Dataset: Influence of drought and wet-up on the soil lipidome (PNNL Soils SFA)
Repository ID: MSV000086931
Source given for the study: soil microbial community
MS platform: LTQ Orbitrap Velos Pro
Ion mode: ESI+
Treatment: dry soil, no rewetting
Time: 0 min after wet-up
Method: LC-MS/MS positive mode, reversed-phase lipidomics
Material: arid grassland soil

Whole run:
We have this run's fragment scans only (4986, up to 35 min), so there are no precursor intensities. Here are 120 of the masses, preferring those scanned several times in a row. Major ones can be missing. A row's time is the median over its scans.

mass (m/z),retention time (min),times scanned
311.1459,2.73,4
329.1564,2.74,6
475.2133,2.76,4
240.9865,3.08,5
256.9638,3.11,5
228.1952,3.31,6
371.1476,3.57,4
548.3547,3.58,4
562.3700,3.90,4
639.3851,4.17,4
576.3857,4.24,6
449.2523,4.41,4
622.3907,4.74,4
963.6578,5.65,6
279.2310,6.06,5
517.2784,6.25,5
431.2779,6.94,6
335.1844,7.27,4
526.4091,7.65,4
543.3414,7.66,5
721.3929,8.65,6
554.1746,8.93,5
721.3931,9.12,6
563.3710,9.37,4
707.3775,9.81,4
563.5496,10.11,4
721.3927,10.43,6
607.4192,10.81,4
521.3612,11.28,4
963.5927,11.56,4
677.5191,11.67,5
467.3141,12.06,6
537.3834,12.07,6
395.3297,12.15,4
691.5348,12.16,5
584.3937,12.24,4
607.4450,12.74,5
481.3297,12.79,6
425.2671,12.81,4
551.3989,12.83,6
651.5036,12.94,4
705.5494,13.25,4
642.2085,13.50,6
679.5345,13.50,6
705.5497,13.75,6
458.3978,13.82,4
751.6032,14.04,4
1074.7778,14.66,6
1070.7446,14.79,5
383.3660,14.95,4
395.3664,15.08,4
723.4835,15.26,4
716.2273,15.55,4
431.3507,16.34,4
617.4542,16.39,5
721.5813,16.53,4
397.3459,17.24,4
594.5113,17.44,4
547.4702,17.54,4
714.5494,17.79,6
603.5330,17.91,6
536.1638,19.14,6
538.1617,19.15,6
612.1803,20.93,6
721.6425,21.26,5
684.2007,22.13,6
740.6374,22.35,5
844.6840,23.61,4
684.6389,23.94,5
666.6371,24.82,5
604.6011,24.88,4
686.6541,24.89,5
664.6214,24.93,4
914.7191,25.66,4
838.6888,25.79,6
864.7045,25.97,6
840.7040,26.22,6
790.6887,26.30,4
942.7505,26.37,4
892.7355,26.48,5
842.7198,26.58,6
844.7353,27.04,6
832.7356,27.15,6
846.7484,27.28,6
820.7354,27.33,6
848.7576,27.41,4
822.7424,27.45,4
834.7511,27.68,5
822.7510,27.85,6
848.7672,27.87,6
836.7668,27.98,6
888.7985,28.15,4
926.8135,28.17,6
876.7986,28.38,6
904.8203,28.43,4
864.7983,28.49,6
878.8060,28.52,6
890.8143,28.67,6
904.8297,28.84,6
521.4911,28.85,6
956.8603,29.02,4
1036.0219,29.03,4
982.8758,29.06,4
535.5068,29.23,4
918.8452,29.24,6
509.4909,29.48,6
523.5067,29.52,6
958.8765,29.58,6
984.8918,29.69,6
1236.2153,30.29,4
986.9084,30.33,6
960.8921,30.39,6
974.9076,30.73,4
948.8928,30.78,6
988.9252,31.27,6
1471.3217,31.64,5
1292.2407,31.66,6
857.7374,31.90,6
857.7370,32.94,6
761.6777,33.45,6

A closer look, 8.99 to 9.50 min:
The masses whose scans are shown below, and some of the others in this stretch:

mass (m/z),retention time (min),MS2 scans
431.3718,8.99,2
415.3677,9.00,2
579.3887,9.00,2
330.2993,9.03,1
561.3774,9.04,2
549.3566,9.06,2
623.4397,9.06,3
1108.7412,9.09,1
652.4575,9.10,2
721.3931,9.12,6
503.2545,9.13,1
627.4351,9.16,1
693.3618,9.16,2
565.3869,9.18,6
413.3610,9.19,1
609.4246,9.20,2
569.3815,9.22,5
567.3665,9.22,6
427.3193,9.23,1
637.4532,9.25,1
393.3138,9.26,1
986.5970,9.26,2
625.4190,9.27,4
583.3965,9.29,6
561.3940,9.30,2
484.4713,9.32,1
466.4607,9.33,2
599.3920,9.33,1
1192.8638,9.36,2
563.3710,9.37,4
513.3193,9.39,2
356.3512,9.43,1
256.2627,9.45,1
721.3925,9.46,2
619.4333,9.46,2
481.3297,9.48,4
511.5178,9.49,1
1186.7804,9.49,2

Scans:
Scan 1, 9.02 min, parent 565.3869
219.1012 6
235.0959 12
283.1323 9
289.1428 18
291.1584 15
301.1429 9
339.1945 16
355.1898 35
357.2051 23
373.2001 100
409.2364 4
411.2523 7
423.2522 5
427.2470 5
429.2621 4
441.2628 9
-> Best ion formula, uncertain: C36H53O5+. (p = 0.88). Likely class: Prenol lipids.
Peak assignments: 441.2628 C27H37O5+ (loss of C9H16); 429.2621 C26H37O5+ (loss of C10H16); 427.2470 C26H35O5+ (loss of C10H18); 423.2522 C27H35O4+ (loss of C9H18O); 411.2523 C26H35O4+ (loss of C10H18O); 409.2364 C26H33O4+ (loss of C10H20O); 373.2001 C22H29O5+ (loss of C14H24); 357.2051 C22H29O4+; 355.1898 C22H27O4+; 339.1945 C22H27O3+; 301.1429 C18H21O4+; 291.1584 C17H23O4+; 289.1428 C17H21O4+; 283.1323 C18H19O3+; 235.0959 C13H15O4+; 219.1012 C13H15O3+

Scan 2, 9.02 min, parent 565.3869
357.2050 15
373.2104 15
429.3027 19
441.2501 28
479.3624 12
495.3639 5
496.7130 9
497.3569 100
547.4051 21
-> Best ion formula, uncertain: C36H53O5+. A better scan would help confirm this. Some main peaks are unassigned, so the spectrum may be mixed.

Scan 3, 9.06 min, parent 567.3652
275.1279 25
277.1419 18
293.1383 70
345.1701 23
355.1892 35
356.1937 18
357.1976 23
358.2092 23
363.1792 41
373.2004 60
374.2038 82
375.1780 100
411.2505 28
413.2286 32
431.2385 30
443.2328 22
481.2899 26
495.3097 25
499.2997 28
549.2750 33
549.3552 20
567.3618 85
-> Neutral losses: H2O to 549.3552. Ranked ion formulas (unconfirmed): C33H52NaO6+ 0.11. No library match.

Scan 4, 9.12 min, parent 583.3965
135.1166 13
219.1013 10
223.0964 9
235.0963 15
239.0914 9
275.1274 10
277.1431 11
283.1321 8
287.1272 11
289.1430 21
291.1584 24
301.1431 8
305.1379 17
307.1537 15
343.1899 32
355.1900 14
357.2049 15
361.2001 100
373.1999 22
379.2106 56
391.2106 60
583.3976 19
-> Ion C36H55O6+, likely [M+H]+ of C36H54O6; structure open. (p = 0.88).
Peak assignments: 583.3976 C36H55O6+ (precursor); 391.2106 C22H31O6+ (loss of C14H24); 379.2106 C21H31O6+; 373.1999 C22H29O5+; 361.2001 C21H29O5+; 357.2049 C22H29O4+; 355.1900 C22H27O4+; 343.1899 C21H27O4+; 307.1537 C17H23O5+; 305.1379 C17H21O5+; 301.1431 C18H21O4+; 291.1584 C17H23O4+; 289.1430 C17H21O4+; 287.1272 C17H19O4+; 283.1321 C18H19O3+; 277.1431 C16H21O4+; 275.1274 C16H19O4+; 239.0914 C12H15O5+; 235.0963 C13H15O4+; 223.0964 C12H15O4+; 219.1013 C13H15O3+; 135.1166 C10H15+

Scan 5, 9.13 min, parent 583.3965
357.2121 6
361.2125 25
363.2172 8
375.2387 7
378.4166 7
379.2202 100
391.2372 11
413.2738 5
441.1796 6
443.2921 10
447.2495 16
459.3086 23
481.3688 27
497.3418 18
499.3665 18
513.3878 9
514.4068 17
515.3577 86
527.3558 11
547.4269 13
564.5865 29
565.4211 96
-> The ion is C36H55O6+. A better scan would help confirm this. Some main peaks are unassigned, so the spectrum may be mixed.

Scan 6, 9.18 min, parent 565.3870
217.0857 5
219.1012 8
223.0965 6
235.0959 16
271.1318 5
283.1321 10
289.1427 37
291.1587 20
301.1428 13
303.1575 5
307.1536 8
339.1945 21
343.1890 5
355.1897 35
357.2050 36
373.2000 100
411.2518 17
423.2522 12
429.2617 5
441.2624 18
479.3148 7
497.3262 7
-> Best ion formula, uncertain: C36H53O5+. (p = 0.88). Likely class: Prenol lipids.
Peak assignments: 497.3262 C31H45O5+ (loss of C5H8); 479.3148 C31H43O4+ (loss of C5H10O); 441.2624 C27H37O5+ (loss of C9H16); 429.2617 C26H37O5+ (loss of C10H16); 423.2522 C27H35O4+ (loss of C9H18O); 411.2518 C26H35O4+ (loss of C10H18O); 373.2000 C22H29O5+ (loss of C14H24); 357.2050 C22H29O4+; 355.1897 C22H27O4+; 343.1890 C21H27O4+; 339.1945 C22H27O3+; 307.1536 C17H23O5+; 303.1575 C18H23O4+; 301.1428 C18H21O4+; 291.1587 C17H23O4+; 289.1427 C17H21O4+; 283.1321 C18H19O3+; 271.1318 C17H19O3+; 235.0959 C13H15O4+; 223.0965 C12H15O4+; 219.1012 C13H15O3+; 217.0857 C13H13O3+

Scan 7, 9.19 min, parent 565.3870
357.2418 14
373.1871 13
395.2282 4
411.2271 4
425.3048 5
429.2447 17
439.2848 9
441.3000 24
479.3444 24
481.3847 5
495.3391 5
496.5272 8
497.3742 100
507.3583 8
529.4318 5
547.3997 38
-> Best ion formula, uncertain: C36H53O5+. A better scan would help confirm this.

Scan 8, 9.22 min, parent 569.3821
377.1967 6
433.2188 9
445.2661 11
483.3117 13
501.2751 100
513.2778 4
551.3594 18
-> The ion is C35H53O6+. A better scan would help confirm this. Some main peaks are unassigned, so the spectrum may be mixed.

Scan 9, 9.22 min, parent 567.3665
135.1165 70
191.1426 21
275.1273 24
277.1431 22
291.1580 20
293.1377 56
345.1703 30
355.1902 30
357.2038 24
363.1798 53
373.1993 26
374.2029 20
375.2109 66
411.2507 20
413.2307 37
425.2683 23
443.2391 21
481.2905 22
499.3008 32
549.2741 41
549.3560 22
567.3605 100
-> Neutral losses: H2O to 549.3560. Low-mass fragments fit 135.1165 C10H15+. No confident formula. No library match.

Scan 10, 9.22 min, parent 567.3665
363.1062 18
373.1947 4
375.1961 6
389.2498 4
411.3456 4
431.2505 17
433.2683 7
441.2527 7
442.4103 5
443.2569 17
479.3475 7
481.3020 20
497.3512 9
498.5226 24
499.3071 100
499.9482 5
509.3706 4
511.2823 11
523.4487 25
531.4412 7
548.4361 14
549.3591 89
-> Best ion formula, uncertain: C35H51O6+. A better scan would help confirm this.

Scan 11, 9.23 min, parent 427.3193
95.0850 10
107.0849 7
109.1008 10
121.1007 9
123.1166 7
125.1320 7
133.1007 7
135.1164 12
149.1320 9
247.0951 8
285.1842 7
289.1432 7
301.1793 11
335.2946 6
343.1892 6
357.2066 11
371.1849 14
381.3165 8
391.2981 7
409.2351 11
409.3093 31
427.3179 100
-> The ion is C28H43O3+. (p = 0.97).
Peak assignments: 427.3179 C28H43O3+ (precursor); 409.3093 C28H41O2+ (loss of H2O); 391.2981 C28H39O+ (loss of 2 H2O); 335.2946 C22H39O2+ (loss of C6H4O); 301.1793 C19H25O3+ (loss of C9H18); 285.1842 C19H25O2+ (loss of C9H18O); 149.1320 C11H17+; 135.1164 C10H15+; 133.1007 C10H13+; 125.1320 C9H17+; 123.1166 C9H15+; 121.1007 C9H13+; 109.1008 C8H13+; 107.0849 C8H11+; 95.0850 C7H11+

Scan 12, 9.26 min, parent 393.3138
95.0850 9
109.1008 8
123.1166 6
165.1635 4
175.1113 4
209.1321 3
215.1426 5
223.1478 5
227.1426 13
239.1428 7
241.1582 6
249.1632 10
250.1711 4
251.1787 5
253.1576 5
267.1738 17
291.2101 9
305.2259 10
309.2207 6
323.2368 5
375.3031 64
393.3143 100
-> The ion is C28H41O+. (p = 1.00).
Peak assignments: 393.3143 C28H41O+ (precursor); 375.3031 C28H39+ (loss of H2O); 323.2368 C23H31O+ (loss of C5H10); 309.2207 C22H29O+ (loss of C6H12); 305.2259 C23H29+ (loss of C5H12O); 291.2101 C22H27+ (loss of C6H14O); 267.1738 C19H23O+ (loss of C9H18); 253.1576 C18H21O+ (loss of C10H20); 251.1787 C19H23+ (loss of C9H18O); 249.1632 C19H21+ (loss of C9H20O); 241.1582 C17H21O+ (loss of C11H20); 239.1428 C17H19O+ (loss of C11H22); 227.1426 C16H19O+ (loss of C12H22); 223.1478 C17H19+ (loss of C11H22O); 215.1426 C15H19O+ (loss of C13H22); 209.1321 C16H17+ (loss of C12H24O); 175.1113 C12H15O+; 165.1635 C12H21+; 123.1166 C9H15+; 109.1008 C8H13+; 95.0850 C7H11+

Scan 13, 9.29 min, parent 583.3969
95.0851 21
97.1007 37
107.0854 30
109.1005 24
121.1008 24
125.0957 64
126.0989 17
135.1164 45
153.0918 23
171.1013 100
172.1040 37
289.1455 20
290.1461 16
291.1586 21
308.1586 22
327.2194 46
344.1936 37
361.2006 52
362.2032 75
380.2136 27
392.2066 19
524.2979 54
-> Best ion formula, uncertain: C36H55O6+.

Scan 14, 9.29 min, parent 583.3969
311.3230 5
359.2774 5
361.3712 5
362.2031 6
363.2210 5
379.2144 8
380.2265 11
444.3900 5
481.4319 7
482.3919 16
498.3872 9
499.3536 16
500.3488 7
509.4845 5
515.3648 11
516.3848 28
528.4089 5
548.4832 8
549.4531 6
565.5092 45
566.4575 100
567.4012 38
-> The ion is C36H55O6+. A better scan would help confirm this. Some main peaks are unassigned, so the spectrum may be mixed.

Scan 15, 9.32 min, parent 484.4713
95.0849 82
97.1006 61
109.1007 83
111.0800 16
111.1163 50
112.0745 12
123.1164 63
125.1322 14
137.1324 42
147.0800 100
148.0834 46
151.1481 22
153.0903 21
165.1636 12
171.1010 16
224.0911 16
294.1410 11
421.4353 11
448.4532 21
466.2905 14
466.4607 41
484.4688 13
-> Best ion formula, uncertain: C30H62NO3+. This ion alone may not settle the call. (p = 0.77).
Peak assignments: 484.4688 C30H62NO3+ (precursor); 466.4607 C30H60NO2+ (loss of H2O); 171.1010 C9H15O3+; 165.1636 C12H21+; 153.0903 C9H13O2+; 151.1481 C11H19+; 137.1324 C10H17+; 125.1322 C9H17+; 123.1164 C9H15+; 112.0745 C6H10NO+; 111.1163 C8H15+; 111.0800 C7H11O+; 109.1007 C8H13+; 97.1006 C7H13+; 95.0849 C7H11+

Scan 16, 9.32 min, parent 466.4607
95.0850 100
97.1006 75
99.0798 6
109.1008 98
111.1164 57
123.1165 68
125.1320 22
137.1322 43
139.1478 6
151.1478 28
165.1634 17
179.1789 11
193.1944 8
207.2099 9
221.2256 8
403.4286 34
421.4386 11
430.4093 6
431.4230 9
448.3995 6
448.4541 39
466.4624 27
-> Best ion formula, uncertain: C30H60NO2+. (p = 0.76).
Peak assignments: 466.4624 C30H60NO2+ (precursor); 431.4230 C30H55O+ (loss of H2O + NH3); 421.4386 C29H57O+ (loss of CH3NO); 403.4286 C29H55+ (loss of CH5NO2); 221.2256 C16H29+; 207.2099 C15H27+; 193.1944 C14H25+; 179.1789 C13H23+; 165.1634 C12H21+; 151.1478 C11H19+; 139.1478 C10H19+; 137.1322 C10H17+; 125.1320 C9H17+; 123.1165 C9H15+; 111.1164 C8H15+; 109.1008 C8H13+; 99.0798 C6H11O+; 97.1006 C7H13+; 95.0850 C7H11+

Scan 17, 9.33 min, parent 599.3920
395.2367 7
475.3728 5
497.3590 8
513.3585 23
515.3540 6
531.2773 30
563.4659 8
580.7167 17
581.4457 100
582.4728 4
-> Best ion formula, uncertain: C36H55O7+. Some main peaks are unassigned, so the spectrum may be mixed.

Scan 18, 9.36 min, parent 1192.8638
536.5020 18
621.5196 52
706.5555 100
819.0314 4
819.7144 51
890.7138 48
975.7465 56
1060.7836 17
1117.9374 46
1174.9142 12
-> Ion C61H114N11O12+, likely [M+H]+ of C61H113N11O12; structure open. A better scan would help confirm this. (p = 0.86).
Candidates for C61H113N11O12 [M+H]+, with the chance of each: CCCCCCCCC(C)C(=O)N1CCCC1C(=O)NC(CC(C)CC(O)CCCC)C(=O)NC(C)C(=O)NC(C)(C)C(=O)NC(C)(C)C(=O)NC(C(=O)NC(C)C(=O)NC(C)(C)C(=O)NC(C)(C)C(=O)NC(C)CN(C)CCO)C(C)CC (in silico): 0.13; none of these: 0.87

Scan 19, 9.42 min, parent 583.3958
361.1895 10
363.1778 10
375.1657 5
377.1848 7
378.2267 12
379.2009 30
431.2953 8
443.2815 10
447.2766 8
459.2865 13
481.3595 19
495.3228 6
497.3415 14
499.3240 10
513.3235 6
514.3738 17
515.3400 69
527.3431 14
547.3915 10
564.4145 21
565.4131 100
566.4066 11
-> Best ion formula, uncertain: C36H55O6+. A better scan would help confirm this. Some main peaks are unassigned, so the spectrum may be mixed.

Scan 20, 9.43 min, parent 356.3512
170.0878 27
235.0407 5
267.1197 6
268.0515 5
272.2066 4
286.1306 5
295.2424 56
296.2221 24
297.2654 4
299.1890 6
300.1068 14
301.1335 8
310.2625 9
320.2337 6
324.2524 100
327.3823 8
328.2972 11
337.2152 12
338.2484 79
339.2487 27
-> Best ion formula, uncertain: C22H46NO2+.

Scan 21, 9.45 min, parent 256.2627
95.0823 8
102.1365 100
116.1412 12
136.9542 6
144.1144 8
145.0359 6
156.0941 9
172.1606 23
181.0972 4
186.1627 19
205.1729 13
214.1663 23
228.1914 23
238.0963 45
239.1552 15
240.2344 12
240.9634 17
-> Best ion formula, uncertain: C16H34NO+. Some main peaks are unassigned, so the spectrum may be mixed.

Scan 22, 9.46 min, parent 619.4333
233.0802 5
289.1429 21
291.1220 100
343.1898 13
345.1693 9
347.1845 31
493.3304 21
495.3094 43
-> Ranked ion formulas (unconfirmed): C40H59O5+ 0.69. If right, neutral C40H58O5, [M+H]+. Assuming C40H59O5+: assigned product ions: 495.3094 C31H43O5+, 493.3304 C32H45O4+, 347.1845 C20H27O5+, 345.1693 C20H25O5+, 343.1898 C21H27O4+, 291.1220 C16H19O5+, 289.1429 C17H21O4+, 233.0802 C13H13O4+. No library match.

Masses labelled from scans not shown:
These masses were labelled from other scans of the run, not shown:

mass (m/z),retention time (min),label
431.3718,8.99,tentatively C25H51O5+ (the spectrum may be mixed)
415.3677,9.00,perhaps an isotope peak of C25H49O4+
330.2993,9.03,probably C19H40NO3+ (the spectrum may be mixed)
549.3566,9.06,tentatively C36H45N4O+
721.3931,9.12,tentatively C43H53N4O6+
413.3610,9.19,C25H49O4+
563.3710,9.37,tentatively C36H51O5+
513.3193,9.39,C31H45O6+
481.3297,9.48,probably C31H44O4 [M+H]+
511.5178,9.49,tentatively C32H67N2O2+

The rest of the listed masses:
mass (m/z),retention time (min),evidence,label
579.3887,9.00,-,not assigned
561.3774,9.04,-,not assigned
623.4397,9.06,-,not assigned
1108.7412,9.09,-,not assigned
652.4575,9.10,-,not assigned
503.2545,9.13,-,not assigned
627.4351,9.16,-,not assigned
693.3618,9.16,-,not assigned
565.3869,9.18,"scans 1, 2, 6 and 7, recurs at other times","tentatively C36H53O5+ (perhaps background, or a peak's tail)"
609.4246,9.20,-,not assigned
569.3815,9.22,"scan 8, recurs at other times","probably C35H53O6+ (the spectrum may be mixed) (perhaps background, or a peak's tail)"
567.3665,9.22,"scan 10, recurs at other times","tentatively C35H51O6+ (perhaps background, or a peak's tail)"
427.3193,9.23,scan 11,C28H43O3+
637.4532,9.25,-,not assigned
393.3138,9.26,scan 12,C28H41O+
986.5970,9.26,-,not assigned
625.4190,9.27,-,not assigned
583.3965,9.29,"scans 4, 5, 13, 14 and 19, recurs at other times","probably C36H54O6 [M+H]+ (perhaps background, or a peak's tail)"
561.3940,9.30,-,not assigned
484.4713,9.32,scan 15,tentatively C30H62NO3+
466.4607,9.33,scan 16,tentatively C30H60NO2+
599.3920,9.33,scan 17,tentatively C36H55O7+ (the spectrum may be mixed)
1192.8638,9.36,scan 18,probably C61H113N11O12 [M+H]+
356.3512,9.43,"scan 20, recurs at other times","tentatively C22H46NO2+ (perhaps background, or a peak's tail)"
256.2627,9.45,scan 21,tentatively C16H34NO+ (the spectrum may be mixed)
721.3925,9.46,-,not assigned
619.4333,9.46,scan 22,not assigned
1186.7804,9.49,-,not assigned